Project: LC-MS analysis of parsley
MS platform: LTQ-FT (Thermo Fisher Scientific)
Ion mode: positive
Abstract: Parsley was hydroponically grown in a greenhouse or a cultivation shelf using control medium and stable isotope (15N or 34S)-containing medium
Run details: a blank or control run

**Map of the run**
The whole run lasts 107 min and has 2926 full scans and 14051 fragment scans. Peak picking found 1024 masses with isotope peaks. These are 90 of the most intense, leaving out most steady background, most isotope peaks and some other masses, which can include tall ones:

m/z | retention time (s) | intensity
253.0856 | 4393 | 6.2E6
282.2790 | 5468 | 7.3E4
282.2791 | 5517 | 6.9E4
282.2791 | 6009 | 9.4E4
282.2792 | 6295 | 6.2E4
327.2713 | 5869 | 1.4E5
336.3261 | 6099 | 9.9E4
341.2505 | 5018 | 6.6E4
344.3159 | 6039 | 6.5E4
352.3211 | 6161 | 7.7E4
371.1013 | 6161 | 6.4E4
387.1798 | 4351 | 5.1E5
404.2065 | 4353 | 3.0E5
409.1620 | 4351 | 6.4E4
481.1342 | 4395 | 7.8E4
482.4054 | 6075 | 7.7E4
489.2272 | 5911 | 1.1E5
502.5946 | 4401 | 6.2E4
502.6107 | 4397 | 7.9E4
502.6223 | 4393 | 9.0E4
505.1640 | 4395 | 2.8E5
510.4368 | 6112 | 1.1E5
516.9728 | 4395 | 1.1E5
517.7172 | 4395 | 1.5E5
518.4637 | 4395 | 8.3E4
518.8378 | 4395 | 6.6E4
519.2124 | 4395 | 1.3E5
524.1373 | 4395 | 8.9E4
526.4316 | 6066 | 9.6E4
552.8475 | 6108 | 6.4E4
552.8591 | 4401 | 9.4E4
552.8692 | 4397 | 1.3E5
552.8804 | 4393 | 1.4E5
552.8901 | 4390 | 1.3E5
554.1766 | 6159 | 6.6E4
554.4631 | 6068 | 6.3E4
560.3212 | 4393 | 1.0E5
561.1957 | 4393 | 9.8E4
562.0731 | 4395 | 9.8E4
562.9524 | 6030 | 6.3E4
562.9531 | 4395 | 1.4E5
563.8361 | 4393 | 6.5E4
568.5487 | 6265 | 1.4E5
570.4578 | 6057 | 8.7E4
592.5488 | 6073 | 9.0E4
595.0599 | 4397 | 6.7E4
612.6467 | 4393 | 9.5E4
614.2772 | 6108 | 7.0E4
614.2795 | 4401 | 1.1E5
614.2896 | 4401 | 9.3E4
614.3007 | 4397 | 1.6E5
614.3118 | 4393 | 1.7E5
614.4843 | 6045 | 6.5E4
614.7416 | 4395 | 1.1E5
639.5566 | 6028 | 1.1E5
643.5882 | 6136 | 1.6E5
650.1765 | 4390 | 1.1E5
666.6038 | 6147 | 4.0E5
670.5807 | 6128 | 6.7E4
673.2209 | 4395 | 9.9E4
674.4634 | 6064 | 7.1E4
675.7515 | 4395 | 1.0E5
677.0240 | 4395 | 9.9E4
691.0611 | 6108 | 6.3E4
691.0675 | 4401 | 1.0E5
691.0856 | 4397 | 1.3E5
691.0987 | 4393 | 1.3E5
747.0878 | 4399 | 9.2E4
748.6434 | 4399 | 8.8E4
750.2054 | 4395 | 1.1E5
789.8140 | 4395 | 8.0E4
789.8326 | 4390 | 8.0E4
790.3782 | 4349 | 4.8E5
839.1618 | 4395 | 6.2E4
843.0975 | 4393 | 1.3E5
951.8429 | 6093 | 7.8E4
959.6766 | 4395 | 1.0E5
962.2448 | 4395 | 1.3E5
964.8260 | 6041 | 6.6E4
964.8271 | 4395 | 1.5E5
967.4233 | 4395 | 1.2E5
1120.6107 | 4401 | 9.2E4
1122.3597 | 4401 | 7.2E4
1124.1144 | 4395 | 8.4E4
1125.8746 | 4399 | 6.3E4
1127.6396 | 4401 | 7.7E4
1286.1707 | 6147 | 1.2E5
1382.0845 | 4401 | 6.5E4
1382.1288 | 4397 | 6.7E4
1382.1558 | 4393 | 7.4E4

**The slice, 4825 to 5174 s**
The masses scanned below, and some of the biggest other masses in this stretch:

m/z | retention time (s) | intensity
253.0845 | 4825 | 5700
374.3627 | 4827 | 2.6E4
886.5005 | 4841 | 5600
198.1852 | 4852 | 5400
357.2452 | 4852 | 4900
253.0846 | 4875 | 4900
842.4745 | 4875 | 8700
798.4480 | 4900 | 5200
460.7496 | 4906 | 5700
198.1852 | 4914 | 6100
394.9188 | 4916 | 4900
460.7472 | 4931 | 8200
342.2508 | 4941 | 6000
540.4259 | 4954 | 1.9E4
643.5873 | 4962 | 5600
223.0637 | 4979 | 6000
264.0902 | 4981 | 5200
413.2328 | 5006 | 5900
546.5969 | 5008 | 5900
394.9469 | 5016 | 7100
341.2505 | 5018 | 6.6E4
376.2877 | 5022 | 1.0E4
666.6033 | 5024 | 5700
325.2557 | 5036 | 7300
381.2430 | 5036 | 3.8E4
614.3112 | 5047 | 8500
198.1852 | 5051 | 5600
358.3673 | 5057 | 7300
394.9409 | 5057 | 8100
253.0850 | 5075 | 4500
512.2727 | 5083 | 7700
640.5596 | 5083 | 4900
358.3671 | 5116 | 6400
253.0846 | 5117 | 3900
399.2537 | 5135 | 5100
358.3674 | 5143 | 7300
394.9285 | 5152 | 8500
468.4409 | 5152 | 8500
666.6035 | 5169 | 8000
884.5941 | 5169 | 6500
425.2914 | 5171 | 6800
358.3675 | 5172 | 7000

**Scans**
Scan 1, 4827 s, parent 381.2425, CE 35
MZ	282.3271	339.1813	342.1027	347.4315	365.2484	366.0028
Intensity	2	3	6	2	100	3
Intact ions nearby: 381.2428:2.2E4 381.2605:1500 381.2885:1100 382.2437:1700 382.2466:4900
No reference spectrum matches. No formula scored well.

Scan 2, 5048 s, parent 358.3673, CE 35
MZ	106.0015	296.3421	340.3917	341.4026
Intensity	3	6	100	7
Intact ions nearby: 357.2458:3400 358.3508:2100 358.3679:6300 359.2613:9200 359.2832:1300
Ion formula probably C22H48NO2+. Some main peaks are unassigned, so the spectrum may be mixed.

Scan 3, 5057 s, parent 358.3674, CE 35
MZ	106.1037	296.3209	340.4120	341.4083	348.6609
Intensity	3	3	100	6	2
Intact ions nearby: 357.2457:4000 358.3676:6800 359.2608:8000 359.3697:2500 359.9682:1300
Ion formula probably C22H48NO2+. Some main peaks are unassigned, so the spectrum may be mixed.

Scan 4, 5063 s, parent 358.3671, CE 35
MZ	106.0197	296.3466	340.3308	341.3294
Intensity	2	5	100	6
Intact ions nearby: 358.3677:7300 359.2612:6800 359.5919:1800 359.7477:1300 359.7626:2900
Ion formula probably C22H48NO2+.

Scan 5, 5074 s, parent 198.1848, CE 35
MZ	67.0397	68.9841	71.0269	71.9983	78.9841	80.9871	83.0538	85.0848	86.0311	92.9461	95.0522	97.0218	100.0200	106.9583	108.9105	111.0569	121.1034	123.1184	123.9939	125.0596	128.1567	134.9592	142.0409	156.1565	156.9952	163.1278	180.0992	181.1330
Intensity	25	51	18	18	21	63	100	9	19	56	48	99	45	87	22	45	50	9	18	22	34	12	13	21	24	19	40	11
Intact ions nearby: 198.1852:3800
Ion formula probably C12H24NO+. A better scan would help confirm this. Some main peaks are unassigned, so the spectrum may be mixed.

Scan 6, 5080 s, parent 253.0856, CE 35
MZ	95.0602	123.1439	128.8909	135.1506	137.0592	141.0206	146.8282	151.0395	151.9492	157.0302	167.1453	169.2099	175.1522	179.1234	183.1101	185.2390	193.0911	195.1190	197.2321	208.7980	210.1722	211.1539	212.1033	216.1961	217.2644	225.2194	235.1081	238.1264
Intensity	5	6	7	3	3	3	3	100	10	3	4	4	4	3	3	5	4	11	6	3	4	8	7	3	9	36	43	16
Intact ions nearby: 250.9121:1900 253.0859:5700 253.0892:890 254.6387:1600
Ion formula probably C16H13O3+.

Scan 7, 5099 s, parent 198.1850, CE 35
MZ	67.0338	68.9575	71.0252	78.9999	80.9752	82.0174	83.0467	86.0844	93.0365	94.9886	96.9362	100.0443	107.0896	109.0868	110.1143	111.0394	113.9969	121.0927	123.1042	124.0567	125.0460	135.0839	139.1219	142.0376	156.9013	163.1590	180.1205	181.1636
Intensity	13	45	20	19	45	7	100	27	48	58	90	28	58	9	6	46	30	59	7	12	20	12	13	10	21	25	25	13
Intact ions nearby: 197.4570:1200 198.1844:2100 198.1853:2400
Ion formula probably C12H24NO+. Some main peaks are unassigned, so the spectrum may be mixed. The spectrum may be mixed.

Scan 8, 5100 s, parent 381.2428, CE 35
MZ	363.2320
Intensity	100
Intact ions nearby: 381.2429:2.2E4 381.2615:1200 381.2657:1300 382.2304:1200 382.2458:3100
Ion formula probably C25H33O3+. Estimated probability 0.54.
Annotated peaks: 363.2320 C25H31O2+

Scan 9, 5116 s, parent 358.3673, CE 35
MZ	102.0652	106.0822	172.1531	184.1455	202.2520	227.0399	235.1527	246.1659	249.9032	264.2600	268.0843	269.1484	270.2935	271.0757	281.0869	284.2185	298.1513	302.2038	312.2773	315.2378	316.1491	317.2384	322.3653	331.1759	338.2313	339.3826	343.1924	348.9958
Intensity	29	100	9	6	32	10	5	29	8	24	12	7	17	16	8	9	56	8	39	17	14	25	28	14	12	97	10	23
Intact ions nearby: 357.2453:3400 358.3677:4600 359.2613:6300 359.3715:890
Ion formula probably C22H48NO2+. Some main peaks are unassigned, so the spectrum may be mixed.

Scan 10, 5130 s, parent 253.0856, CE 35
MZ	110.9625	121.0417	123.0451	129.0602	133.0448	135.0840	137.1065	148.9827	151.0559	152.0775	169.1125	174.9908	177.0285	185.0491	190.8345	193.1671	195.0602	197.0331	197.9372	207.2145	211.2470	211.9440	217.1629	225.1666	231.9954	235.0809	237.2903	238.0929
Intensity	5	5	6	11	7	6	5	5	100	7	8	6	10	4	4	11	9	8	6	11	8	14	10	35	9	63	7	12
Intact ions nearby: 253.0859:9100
Ion formula probably C16H13O3+. Some main peaks are unassigned, so the spectrum may be mixed.

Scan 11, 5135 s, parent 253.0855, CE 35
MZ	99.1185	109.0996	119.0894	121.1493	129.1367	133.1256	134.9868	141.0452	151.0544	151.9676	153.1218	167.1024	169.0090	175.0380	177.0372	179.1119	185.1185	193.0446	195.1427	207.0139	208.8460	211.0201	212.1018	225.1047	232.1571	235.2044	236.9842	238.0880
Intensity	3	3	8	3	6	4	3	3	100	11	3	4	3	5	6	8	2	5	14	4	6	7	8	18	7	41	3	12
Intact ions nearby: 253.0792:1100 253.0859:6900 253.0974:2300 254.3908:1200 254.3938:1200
Ion formula probably C16H13O3+. Estimated probability 0.57.
Annotated peaks: 151.0544 C12H7+

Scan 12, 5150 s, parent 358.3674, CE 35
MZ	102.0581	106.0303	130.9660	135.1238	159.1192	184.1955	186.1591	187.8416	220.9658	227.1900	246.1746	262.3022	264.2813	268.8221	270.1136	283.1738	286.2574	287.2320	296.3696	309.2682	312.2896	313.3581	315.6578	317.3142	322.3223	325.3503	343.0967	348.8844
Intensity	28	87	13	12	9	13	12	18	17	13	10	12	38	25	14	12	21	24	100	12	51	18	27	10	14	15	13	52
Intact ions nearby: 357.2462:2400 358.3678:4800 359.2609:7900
Ion formula probably C22H48NO2+. Some main peaks are unassigned, so the spectrum may be mixed.

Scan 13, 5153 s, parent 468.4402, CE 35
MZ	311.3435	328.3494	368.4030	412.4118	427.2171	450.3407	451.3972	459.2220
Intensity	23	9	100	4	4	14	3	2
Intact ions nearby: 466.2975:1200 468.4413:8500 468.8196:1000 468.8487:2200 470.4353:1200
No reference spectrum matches. Formula candidates: C29H58NO3+ 0.16.

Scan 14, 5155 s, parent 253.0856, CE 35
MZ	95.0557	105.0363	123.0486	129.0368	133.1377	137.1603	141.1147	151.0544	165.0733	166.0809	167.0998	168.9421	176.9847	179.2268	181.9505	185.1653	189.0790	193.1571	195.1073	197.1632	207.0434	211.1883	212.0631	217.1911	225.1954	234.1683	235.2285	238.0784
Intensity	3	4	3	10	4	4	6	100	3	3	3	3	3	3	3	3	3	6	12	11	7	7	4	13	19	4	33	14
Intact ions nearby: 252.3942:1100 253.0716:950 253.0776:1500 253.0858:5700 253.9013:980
Ion formula probably C16H13O3+.

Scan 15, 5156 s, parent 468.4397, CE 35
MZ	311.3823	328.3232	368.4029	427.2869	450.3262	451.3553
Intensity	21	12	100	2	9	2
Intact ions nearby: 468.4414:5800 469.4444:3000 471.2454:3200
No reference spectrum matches. Formula candidates: C29H58NO3+ 0.29.

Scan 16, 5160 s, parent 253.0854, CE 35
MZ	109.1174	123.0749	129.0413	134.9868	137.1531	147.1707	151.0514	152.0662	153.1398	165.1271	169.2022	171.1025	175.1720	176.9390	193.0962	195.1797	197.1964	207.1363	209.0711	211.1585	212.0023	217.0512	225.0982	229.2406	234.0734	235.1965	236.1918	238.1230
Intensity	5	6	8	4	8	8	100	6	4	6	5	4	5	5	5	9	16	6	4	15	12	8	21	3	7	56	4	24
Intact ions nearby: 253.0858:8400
Ion formula probably C16H13O3+. A better scan would help confirm this. Some main peaks are unassigned, so the spectrum may be mixed.

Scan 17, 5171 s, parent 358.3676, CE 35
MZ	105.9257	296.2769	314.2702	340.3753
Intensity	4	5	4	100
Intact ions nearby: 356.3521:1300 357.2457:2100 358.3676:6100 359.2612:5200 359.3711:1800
Ion formula probably C22H48NO2+. Some main peaks are unassigned, so the spectrum may be mixed.

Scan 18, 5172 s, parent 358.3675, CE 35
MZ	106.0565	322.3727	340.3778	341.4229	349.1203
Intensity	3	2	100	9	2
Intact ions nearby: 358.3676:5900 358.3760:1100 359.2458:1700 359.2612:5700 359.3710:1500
Ion formula probably C22H48NO2+. Some main peaks are unassigned, so the spectrum may be mixed.

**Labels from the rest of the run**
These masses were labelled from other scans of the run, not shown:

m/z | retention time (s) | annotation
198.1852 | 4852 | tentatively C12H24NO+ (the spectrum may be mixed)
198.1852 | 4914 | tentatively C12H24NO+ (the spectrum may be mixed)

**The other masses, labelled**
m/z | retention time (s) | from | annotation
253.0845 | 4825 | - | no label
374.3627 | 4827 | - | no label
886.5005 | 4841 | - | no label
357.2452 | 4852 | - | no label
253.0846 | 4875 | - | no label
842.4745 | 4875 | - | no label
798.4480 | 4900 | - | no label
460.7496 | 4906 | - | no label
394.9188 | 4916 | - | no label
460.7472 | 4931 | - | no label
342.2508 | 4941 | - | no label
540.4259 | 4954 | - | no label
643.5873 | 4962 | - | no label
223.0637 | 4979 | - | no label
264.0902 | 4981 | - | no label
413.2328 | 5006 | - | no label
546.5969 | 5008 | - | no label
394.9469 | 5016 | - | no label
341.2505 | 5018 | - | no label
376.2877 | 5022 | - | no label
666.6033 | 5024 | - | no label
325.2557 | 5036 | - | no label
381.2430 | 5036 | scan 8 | tentatively C25H33O3+
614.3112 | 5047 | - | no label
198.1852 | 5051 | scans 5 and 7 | tentatively C12H24NO+ (the spectrum may be mixed)
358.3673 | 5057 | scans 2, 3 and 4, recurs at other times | tentatively C22H48NO2+ (the spectrum may be mixed) (perhaps background, or a peak's tail)
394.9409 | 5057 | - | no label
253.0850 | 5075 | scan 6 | tentatively C16H13O3+
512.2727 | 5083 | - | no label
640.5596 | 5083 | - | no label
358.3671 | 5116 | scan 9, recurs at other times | tentatively C22H48NO2+ (the spectrum may be mixed) (perhaps background, or a peak's tail)
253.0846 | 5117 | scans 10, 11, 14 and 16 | tentatively C16H13O3+ (the spectrum may be mixed)
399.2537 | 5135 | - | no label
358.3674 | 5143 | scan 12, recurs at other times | tentatively C22H48NO2+ (the spectrum may be mixed) (perhaps background, or a peak's tail)
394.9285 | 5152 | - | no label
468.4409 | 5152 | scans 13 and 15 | no label
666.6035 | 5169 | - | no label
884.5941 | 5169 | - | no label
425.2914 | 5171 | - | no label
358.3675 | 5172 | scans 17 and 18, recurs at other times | tentatively C22H48NO2+ (the spectrum may be mixed) (perhaps background, or a peak's tail)